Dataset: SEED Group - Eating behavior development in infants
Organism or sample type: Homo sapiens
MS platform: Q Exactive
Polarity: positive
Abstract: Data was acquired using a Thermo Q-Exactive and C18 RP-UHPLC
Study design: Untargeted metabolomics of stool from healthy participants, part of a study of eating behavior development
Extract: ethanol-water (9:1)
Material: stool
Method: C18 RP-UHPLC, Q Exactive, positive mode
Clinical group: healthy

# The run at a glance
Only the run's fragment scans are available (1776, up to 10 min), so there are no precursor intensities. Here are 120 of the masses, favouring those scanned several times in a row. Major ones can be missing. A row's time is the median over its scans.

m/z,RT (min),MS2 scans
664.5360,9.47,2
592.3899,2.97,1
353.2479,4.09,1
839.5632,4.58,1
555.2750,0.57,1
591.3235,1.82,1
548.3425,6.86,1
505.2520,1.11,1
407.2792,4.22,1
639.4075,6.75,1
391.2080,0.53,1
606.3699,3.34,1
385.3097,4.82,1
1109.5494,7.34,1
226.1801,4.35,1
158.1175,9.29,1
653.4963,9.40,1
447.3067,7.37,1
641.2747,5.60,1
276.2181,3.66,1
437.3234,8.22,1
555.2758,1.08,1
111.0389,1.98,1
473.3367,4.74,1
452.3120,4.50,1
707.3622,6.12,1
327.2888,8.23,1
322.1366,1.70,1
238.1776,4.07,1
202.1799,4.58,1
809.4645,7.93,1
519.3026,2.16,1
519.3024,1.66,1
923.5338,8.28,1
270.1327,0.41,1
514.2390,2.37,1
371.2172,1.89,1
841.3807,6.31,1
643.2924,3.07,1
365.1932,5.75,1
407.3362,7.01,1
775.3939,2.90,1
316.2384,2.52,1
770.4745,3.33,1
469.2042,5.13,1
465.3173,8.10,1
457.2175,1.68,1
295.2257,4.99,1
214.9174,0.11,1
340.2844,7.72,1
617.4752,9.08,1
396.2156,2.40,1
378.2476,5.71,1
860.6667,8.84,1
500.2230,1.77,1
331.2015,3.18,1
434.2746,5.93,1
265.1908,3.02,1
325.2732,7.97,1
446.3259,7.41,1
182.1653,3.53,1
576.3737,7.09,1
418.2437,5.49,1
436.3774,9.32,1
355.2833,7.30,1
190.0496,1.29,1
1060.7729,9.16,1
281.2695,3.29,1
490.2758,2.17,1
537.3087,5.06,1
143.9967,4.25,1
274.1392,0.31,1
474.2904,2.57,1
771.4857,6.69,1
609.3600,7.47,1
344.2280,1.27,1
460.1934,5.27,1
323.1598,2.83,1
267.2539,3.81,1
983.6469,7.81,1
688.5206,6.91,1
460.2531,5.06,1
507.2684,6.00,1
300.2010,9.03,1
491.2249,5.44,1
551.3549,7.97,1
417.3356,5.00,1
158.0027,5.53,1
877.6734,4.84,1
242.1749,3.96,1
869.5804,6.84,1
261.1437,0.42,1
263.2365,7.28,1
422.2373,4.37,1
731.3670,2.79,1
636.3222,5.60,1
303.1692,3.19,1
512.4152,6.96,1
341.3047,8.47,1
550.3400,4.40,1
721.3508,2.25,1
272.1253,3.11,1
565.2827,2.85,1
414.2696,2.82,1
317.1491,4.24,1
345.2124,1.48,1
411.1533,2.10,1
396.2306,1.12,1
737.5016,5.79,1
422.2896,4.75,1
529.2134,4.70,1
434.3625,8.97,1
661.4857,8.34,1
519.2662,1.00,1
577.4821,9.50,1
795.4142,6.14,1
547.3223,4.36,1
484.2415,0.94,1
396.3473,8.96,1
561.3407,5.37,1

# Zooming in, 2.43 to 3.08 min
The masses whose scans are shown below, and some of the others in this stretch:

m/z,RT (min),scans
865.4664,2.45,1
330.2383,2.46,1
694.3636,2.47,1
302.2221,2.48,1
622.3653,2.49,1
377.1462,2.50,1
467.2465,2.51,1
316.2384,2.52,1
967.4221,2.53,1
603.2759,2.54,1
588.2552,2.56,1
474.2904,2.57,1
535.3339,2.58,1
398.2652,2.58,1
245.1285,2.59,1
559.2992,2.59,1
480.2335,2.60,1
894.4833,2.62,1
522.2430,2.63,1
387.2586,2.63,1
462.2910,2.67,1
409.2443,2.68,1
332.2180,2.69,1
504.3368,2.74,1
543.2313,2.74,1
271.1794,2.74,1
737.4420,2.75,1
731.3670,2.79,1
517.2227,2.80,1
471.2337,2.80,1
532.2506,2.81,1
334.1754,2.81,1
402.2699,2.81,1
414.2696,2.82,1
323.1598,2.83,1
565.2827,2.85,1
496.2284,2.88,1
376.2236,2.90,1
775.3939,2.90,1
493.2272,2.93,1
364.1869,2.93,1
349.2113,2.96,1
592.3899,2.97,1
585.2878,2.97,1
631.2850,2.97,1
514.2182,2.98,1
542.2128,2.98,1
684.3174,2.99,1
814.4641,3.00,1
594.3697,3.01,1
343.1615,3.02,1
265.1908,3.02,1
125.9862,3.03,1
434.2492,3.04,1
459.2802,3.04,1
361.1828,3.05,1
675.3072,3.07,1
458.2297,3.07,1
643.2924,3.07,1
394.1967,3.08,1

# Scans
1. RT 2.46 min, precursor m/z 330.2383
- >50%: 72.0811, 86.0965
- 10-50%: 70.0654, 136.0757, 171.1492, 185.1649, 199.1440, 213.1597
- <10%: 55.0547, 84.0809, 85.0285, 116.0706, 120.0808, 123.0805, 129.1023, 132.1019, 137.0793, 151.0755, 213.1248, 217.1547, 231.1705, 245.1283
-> Tentatively Val-Val-Ile, CCC(C)C(NC(=O)C(NC(=O)C(N)C(C)C)C(C)C)C(=O)O or a related isomer (C16H31N3O4, [M+H]+). Estimated probability 0.52. Likely class: Polypeptides.
Chance of each structure for C16H31N3O4 [M+H]+: Val-Val-Ile, CCC(C)C(NC(=O)C(NC(=O)C(N)C(C)C)C(C)C)C(=O)O 0.21 | Val-Ile-Val, CCC(C)C(NC(=O)C(N)C(C)C)C(=O)NC(C(=O)O)C(C)C 0.13 | none of these 0.66
Peaks: 70.0654 C4H8N+ | 72.0811 C4H10N+ | 84.0809 C5H10N+ | 85.0285 C4H5O2+ | 86.0965 C5H12N+ | 116.0706 C5H10NO2+ | 120.0808 C8H10N+ | 136.0757 C8H10NO+ | 171.1492 C9H19N2O+ | 185.1649 C10H21N2O+ | 199.1440 C10H19N2O2+ | 213.1597 C11H21N2O2+ | 231.1705 C11H23N2O3+ (loss of C5H9NO)

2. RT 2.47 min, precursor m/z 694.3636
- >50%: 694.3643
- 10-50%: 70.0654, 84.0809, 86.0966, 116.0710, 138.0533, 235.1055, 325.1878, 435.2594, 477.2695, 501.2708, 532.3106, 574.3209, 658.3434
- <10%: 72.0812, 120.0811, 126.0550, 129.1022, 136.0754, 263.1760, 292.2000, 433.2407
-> C31H53N5NaO11+; most likely C31H53N5O11 as [M+Na]+. No structure assigned. Estimated probability 0.80.
Peaks: 70.0654 C4H8N+ | 72.0812 C4H10N+ | 84.0809 C5H10N+ | 86.0966 C5H12N+ | 116.0710 C5H10NO2+ | 120.0811 C8H10N+ | 126.0550 C6H8NO2+ | 129.1022 C6H13N2O+ | 136.0754 C8H10NO+ | 138.0533 C5H9NNaO2+ | 235.1055 C10H16N2NaO3+ | 292.2000 C14H27N3NaO2+ | 532.3106 C25H43N5NaO6+ | 694.3643 precursor

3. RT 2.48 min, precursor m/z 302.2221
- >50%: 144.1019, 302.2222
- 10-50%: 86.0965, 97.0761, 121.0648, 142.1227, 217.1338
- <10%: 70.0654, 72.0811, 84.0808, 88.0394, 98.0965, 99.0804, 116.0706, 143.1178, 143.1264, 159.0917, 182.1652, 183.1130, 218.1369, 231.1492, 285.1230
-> Fragments with one fitting formula: 159.0917 C10H11N2+, 143.1178 C7H15N2O+, 142.1227 C8H16NO+, 121.0648 C8H9O+, 97.0761 C5H9N2+, 86.0965 C5H12N+, 84.0808 C5H10N+, 72.0811 C4H10N+, 70.0654 C4H8N+.

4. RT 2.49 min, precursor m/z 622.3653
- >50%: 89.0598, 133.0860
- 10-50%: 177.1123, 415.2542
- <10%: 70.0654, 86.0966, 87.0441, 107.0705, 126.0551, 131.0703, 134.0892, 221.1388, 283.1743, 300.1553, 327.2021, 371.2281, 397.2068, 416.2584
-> C26H56NO15+; most likely C26H52O15 as [M+NH4]+. No structure assigned. Estimated probability 0.72. Likely class: Organooxygen compounds.
Chance of each structure for C26H52O15 [M+NH4]+: CC1OC(OCCOCCOCCOCCOCCOCCOCCOCCOCCOCCO)C(O)C(O)C1O (in silico) 0.10 | OCCOCCOCCOCCOCCOCCOCCOCCOCCOCCOC1CC(O)C(O)C(CO)O1 (in silico) 0.03 | none of these 0.87
Peaks: 87.0441 C4H7O2+ | 89.0598 C4H9O2+ | 133.0860 C6H13O3+ | 177.1123 C8H17O4+ | 221.1388 C10H21O5+ | 415.2542 C18H39O10+

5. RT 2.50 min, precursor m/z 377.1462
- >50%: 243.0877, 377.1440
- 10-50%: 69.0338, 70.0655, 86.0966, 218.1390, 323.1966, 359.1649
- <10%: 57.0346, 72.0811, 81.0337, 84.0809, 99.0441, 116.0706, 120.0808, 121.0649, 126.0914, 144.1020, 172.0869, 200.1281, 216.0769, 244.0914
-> [M+H]+ of C17H20N4O6, probably Riboflavin, Cc1cc2nc3c(=O)[nH]c(=O)nc-3n(CC(O)C(O)C(O)CO)c2cc1C. Estimated probability 0.80. Likely class: Pteridines and derivatives.
Chance of each structure for C17H20N4O6 [M+H]+: Riboflavin, Cc1cc2nc3c(=O)[nH]c(=O)nc-3n(CC(O)C(O)C(O)CO)c2cc1C 0.80 | Cc1cc2nc3[nH]c(=O)n(CC(O)C(O)C(O)CO)c(=O)c3nc2cc1C 0.05 | Cc1cccc2c1nc1c(=O)n(C)c(=O)nc-1n2CC(O)C(O)C(O)CO 0.05 | Cc1cc2nc(-c3nnco3)c(=O)n(CC(O)C(O)C(O)CO)c2cc1C 0.04 | none of these 0.06
Peaks: 69.0338 C4H5O+ | 70.0655 C4H8N+ | 72.0811 C4H10N+ | 81.0337 C5H5O+ | 84.0809 C5H10N+ | 86.0966 C5H12N+ | 99.0441 C5H7O2+ | 116.0706 C5H10NO2+ | 120.0808 C8H10N+ | 121.0649 C8H9O+ | 126.0914 C7H12NO+ | 144.1020 C7H14NO2+ | 172.0869 C10H10N3+ | 216.0769 C11H10N3O2+ | 243.0877 C12H11N4O2+ (*n1c2nc(=O)[nH]c(=O)c-2nc2cc(C)c(C)cc21) | 377.1440 precursor

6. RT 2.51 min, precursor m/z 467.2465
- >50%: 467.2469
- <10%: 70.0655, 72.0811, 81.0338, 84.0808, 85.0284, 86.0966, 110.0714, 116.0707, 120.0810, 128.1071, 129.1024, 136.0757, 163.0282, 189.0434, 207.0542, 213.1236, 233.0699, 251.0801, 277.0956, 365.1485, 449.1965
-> Fragments with one fitting formula: 136.0757 C8H10NO+, 129.1024 C6H13N2O+, 128.1071 C7H14NO+, 120.0810 C8H10N+, 116.0707 C5H10NO2+, 86.0966 C5H12N+, 85.0284 C4H5O2+, 84.0808 C5H10N+, 81.0338 C5H5O+, 72.0811 C4H10N+, 70.0655 C4H8N+.

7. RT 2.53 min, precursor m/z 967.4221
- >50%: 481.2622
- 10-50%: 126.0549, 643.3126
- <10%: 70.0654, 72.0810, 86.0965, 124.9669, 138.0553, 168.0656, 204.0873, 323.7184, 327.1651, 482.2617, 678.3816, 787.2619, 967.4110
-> Fragments with one fitting formula: 138.0553 C7H8NO2+, 126.0549 C6H8NO2+, 86.0965 C5H12N+, 70.0654 C4H8N+.

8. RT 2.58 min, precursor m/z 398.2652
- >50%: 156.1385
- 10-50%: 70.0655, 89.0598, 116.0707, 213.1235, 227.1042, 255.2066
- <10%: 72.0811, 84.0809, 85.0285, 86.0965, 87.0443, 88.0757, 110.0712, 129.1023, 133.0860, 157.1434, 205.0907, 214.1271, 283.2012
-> C20H36N3O5+; most likely C20H35N3O5 as [M+H]+. No structure assigned. Estimated probability 0.91.
Peaks: 70.0655 C4H8N+ | 72.0811 C4H10N+ | 84.0809 C5H10N+ | 86.0965 C5H12N+ | 116.0707 C5H10NO2+ | 156.1385 C9H18NO+ | 213.1235 C10H17N2O3+ | 255.2066 C14H27N2O2+ | 283.2012 C15H27N2O3+

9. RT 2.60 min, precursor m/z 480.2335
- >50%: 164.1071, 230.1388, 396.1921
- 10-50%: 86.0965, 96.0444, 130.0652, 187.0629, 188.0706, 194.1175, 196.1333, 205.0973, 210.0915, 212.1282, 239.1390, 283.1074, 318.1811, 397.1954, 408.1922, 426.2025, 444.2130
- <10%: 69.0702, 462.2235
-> C23H34N3O8+; most likely C23H33N3O8 as [M+H]+. No structure assigned. Estimated probability 0.92. Likely class: Carboxylic acids and derivatives.
Chance of each structure for C23H33N3O8 [M+H]+: CC(C)CC(NCC(=O)C(O)C(O)C(O)CO)C(=O)NC(Cc1c[nH]c2ccccc12)C(=O)O (in silico) 0.15 | CCC(C)C(NCC(=O)C(O)C(O)C(O)CO)C(=O)NC(Cc1c[nH]c2ccccc12)C(=O)O (in silico) 0.04 | none of these 0.81
Peaks: 69.0702 C5H9+ | 86.0965 C5H12N+ | 96.0444 C5H6NO+ | 130.0652 C9H8N+ | 164.1071 C10H14NO+ | 187.0629 C11H9NO2+• | 188.0706 C11H10NO2+ | 194.1175 C11H16NO2+ | 196.1333 C11H18NO2+ | 205.0973 C11H13N2O2+ | 210.0915 C14H12NO+ | 212.1282 C11H18NO3+ | 230.1388 C11H20NO4+ | 239.1390 C12H19N2O3+ | 318.1811 C17H24N3O3+ | 396.1921 C22H26N3O4+ | 408.1922 C23H26N3O4+ | 426.2025 C23H28N3O5+ (loss of 3 H2O) | 444.2130 C23H30N3O6+ (loss of 2 H2O) | 462.2235 C23H32N3O7+ (loss of H2O)

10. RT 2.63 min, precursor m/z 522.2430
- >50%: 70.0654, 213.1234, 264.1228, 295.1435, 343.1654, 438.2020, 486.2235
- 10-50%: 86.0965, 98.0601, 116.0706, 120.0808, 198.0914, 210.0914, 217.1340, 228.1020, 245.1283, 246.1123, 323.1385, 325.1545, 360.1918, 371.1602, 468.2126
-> C25H36N3O9+; most likely C25H35N3O9 as [M+H]+. No structure assigned. Estimated probability 0.92. Likely class: Carboxylic acids and derivatives.
Chance of each structure for C25H35N3O9 [M+H]+: O=C(CNC(Cc1ccccc1)C(=O)N1CCCC1C(=O)N1CCCC1C(=O)O)C(O)C(O)C(O)CO (in silico) 0.14 | O=C(O)C1CCCN1C(=O)C1CCCN1C(=O)C(Cc1ccccc1)NCC1(O)OC(CO)C(O)C1O (in silico) 0.04 | none of these 0.82
Peaks: 70.0654 C4H8N+ | 86.0965 C5H12N+ | 98.0601 C5H8NO+ | 116.0706 C5H10NO2+ | 120.0808 C8H10N+ | 198.0914 C13H12NO+ | 210.0914 C14H12NO+ | 213.1234 C10H17N2O3+ | 217.1340 C13H17N2O+ | 228.1020 C14H14NO2+ | 245.1283 C14H17N2O2+ | 246.1123 C14H16NO3+ | 264.1228 C14H18NO4+ | 295.1435 C18H19N2O2+ | 325.1545 C19H21N2O3+ | 343.1654 C19H23N2O4+ | 360.1918 C19H26N3O4+ | 371.1602 C20H23N2O5+ | 438.2020 C24H28N3O5+ | 468.2126 C25H30N3O6+ (loss of 3 H2O) | 486.2235 C25H32N3O7+ (loss of 2 H2O)

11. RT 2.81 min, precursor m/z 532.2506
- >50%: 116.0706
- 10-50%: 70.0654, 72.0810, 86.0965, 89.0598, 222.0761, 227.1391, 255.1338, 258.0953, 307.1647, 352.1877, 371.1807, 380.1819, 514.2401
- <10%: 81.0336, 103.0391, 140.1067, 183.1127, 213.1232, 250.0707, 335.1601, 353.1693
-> Losses from the precursor: H2O to 514.2401, C6H12O6 to 352.1877. Fragments with one fitting formula: 116.0706 C5H10NO2+, 103.0391 C4H7O3+, 89.0598 C4H9O2+, 86.0965 C5H12N+, 81.0336 C5H5O+, 72.0810 C4H10N+, 70.0654 C4H8N+.

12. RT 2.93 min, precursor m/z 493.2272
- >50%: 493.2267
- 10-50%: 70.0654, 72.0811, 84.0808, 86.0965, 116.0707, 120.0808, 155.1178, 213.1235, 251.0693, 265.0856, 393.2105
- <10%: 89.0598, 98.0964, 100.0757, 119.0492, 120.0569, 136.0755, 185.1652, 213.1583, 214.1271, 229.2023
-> Fragments with one fitting formula: 120.0808 C8H10N+, 116.0707 C5H10NO2+, 100.0757 C5H10NO+, 98.0964 C6H12N+, 89.0598 C4H9O2+, 86.0965 C5H12N+, 84.0808 C5H10N+, 72.0811 C4H10N+, 70.0654 C4H8N+.

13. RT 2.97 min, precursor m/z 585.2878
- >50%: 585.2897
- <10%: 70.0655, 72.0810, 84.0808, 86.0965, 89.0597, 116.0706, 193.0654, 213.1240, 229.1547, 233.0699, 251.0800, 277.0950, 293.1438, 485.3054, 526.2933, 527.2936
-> Fragments with one fitting formula: 116.0706 C5H10NO2+, 89.0597 C4H9O2+, 86.0965 C5H12N+, 84.0808 C5H10N+, 72.0810 C4H10N+, 70.0655 C4H8N+.

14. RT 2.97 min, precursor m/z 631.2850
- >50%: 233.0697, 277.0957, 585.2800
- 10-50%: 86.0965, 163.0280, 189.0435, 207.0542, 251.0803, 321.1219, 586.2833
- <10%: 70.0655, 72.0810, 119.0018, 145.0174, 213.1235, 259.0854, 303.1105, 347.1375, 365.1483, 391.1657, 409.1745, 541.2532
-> Losses from the precursor: CH2O2 to 585.2800. Fragments with one fitting formula: 86.0965 C5H12N+, 70.0655 C4H8N+.

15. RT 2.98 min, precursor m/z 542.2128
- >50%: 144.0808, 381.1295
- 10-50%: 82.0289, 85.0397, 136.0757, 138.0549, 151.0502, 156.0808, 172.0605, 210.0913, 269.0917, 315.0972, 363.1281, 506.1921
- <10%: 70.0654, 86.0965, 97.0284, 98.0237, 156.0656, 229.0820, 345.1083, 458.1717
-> Tentative composition C27H32N3O9+. Estimated probability 0.66.
Peaks: 70.0654 C4H8N+ | 82.0289 C4H4NO+ | 85.0397 C3H5N2O+ | 86.0965 C5H12N+ | 97.0284 C5H5O2+ | 98.0237 C4H4NO2+ | 136.0757 C8H10NO+ | 138.0549 C7H8NO2+ | 144.0808 C10H10N+ | 151.0502 C7H7N2O2+ | 156.0656 C7H10NO3+ | 156.0808 C11H10N+ | 172.0605 C7H10NO4+ | 210.0913 C14H12NO+ | 229.0820 C9H13N2O5+ | 269.0917 C15H13N2O3+ | 315.0972 C16H15N2O5+ | 345.1083 C17H17N2O6+ | 363.1281 C13H21N3O9+• | 381.1295 C17H21N2O8+ | 458.1717 C26H24N3O5+ | 506.1921 C27H28N3O7+ (loss of 2 H2O)

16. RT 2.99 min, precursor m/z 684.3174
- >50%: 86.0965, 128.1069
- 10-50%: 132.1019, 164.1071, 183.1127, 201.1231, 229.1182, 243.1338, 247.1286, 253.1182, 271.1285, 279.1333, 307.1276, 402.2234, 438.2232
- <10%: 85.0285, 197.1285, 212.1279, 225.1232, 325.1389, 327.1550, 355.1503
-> Ranked ion formulas (unconfirmed): C28H50N3O16+, score 0.56. If right, neutral C28H49N3O16, [M+H]+. If C28H50N3O16+: peaks explained: 402.2234 C18H32N3O7+, 355.1503 C16H23N2O7+, 327.1550 C15H23N2O6+, 325.1389 C15H21N2O6+, 307.1276 C15H19N2O5+, 279.1333 C14H19N2O4+, 271.1285 C12H19N2O5+, 253.1182 C12H17N2O4+, 247.1286 C10H19N2O5+, 243.1338 C11H19N2O4+, 229.1182 C10H17N2O4+, 225.1232 C11H17N2O3+, 212.1279 C11H18NO3+, 201.1231 C9H17N2O3+, 197.1285 C10H17N2O2+, 183.1127 C9H15N2O2+, 164.1071 C10H14NO+, 132.1019 C6H14NO2+, 128.1069 C7H14NO+, 86.0965 C5H12N+, 85.0285 C4H5O2+.

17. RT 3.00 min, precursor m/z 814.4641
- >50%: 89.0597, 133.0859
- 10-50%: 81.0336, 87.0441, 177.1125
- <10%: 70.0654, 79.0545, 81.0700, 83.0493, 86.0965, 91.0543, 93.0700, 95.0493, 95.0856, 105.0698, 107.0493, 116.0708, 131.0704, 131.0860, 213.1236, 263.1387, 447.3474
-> C34H72NO20+; most likely C34H68O20 as [M+NH4]+. No structure assigned. Estimated probability 0.72.
Chance of each structure for C34H68O20 [M+NH4]+: OCCOCCOCCOCCOCCOCCOCCOCCOCCOCCOCCOCCOCCOCCOC1OC(CO)C(O)C(O)C1O (in silico) 0.15 | none of these 0.85
Peaks: 79.0545 C6H7+ | 81.0336 C5H5O+ | 81.0700 C6H9+ | 83.0493 C5H7O+ | 87.0441 C4H7O2+ | 89.0597 C4H9O2+ | 131.0704 C6H11O3+ | 133.0859 C6H13O3+ | 177.1125 C8H17O4+

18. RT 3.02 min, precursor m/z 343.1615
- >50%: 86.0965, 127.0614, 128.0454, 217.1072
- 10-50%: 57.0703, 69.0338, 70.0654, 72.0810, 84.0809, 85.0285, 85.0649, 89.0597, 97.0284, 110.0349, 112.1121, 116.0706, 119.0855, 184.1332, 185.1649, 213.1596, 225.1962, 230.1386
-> Fragments with one fitting formula: 119.0855 C9H11+, 116.0706 C5H10NO2+, 112.1121 C7H14N+, 110.0349 C4H4N3O+, 97.0284 C5H5O2+, 89.0597 C4H9O2+, 86.0965 C5H12N+, 85.0649 C5H9O+, 85.0285 C4H5O2+, 84.0809 C5H10N+, 72.0810 C4H10N+, 70.0654 C4H8N+, 69.0338 C4H5O+, 57.0703 C4H9+.

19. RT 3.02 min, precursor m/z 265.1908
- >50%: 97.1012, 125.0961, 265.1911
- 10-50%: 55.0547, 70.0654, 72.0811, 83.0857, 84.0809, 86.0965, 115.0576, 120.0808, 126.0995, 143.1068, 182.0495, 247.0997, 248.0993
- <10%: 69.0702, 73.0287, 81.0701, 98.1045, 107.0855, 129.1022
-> Tentative composition C15H25N2O2+. Estimated probability 0.73.
Peaks: 55.0547 C4H7+ | 69.0702 C5H9+ | 70.0654 C4H8N+ | 72.0811 C4H10N+ | 73.0287 C3H5O2+ | 81.0701 C6H9+ | 83.0857 C6H11+ | 84.0809 C5H10N+ | 86.0965 C5H12N+ | 97.1012 C7H13+ | 107.0855 C8H11+ | 120.0808 C8H10N+ | 125.0961 C8H13O+ | 129.1022 C6H13N2O+ | 143.1068 C8H15O2+ | 265.1911 precursor

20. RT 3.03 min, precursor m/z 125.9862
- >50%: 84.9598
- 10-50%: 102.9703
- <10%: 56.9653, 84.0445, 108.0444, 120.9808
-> Probably not a sample metabolite as such: calcium adduct ion, CaC3H4NO2+. Estimated probability 0.65.

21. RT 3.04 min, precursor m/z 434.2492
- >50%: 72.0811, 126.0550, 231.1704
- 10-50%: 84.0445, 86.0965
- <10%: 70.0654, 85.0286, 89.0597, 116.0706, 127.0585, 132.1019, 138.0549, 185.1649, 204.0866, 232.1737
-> C19H36N3O8+; most likely C19H35N3O8 as [M+H]+. No structure assigned. Estimated probability 0.88.
Peaks: 72.0811 C4H10N+ | 84.0445 C4H6NO+ | 86.0965 C5H12N+ | 126.0550 C6H8NO2+ | 132.1019 C6H14NO2+ | 185.1649 C10H21N2O+ | 204.0866 C8H14NO5+ | 231.1704 C11H23N2O3+

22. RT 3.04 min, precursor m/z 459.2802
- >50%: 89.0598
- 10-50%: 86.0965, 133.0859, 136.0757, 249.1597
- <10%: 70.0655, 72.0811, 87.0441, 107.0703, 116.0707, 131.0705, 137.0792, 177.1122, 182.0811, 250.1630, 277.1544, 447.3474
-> Fragments with one fitting formula: 136.0757 C8H10NO+, 133.0859 C6H13O3+, 89.0598 C4H9O2+, 87.0441 C4H7O2+, 86.0965 C5H12N+. Ranked ion formulas (unconfirmed): C21H39N4O7+, score 0.13.

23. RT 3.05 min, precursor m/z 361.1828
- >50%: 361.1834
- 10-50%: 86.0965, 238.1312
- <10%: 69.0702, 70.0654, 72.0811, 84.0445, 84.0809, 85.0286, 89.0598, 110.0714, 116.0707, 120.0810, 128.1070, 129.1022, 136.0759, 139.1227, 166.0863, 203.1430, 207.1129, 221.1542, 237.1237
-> Tentative composition C13H25N6O6+. The call may need more than this one scan. Estimated probability 0.62.
Peaks: 69.0702 C5H9+ | 70.0654 C4H8N+ | 72.0811 C4H10N+ | 84.0445 C4H6NO+ | 84.0809 C5H10N+ | 85.0286 C4H5O2+ | 86.0965 C5H12N+ | 89.0598 C4H9O2+ | 110.0714 C5H8N3+ | 116.0707 C5H10NO2+ | 120.0810 C8H10N+ | 128.1070 C7H14NO+ | 129.1022 C6H13N2O+ | 136.0759 C8H10NO+ | 139.1227 C8H15N2+ | 166.0863 C9H12NO2+ | 207.1129 C11H15N2O2+ | 361.1834 precursor

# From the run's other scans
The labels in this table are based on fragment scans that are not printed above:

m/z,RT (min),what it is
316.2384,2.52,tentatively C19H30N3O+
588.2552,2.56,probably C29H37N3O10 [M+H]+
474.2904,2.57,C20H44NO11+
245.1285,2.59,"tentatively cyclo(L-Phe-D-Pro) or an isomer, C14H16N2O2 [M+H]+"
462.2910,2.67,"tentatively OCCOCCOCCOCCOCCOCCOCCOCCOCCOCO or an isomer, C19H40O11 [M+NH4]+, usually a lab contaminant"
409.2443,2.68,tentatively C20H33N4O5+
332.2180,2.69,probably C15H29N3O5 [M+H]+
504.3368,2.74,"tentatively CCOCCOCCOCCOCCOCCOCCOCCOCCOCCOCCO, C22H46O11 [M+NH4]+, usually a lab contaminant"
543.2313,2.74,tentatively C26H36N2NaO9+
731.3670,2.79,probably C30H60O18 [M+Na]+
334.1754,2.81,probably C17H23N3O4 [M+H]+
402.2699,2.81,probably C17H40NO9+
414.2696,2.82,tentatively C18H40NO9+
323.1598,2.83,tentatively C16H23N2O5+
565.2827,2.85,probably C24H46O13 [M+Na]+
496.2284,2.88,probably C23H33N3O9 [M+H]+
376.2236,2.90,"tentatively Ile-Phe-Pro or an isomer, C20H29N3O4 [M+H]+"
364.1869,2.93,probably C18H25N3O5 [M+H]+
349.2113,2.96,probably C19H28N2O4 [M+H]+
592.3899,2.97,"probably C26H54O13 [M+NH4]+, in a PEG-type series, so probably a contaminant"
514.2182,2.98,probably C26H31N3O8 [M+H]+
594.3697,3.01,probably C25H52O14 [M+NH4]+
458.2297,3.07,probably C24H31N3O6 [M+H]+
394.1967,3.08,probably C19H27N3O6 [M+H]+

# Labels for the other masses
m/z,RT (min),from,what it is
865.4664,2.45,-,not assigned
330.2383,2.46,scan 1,"tentatively Val-Val-Ile or an isomer, C16H31N3O4 [M+H]+"
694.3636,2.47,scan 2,probably C31H53N5O11 [M+Na]+
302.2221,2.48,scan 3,not assigned
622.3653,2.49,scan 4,probably C26H52O15 [M+NH4]+
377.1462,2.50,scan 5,"likely Riboflavin, C17H20N4O6 [M+H]+"
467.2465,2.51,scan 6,not assigned
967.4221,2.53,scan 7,not assigned
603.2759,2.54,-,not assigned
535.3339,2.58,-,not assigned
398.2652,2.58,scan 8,probably C20H35N3O5 [M+H]+
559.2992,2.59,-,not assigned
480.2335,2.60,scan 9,probably C23H33N3O8 [M+H]+
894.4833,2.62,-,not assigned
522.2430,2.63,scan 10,probably C25H35N3O9 [M+H]+
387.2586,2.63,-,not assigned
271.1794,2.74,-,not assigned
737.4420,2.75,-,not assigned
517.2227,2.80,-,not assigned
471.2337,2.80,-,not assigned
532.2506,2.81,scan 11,not assigned
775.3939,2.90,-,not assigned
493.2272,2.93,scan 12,not assigned
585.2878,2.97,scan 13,not assigned
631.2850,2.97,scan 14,not assigned
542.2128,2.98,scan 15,tentatively C27H32N3O9+
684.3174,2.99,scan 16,not assigned
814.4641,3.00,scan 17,"probably C34H68O20 [M+NH4]+, in a PEG-type series, so probably a contaminant"
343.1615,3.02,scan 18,not assigned
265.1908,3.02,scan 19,tentatively C15H25N2O2+
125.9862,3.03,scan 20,probably a calcium adduct ion
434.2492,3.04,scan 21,probably C19H35N3O8 [M+H]+
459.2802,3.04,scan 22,not assigned
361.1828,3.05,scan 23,tentatively C13H25N6O6+
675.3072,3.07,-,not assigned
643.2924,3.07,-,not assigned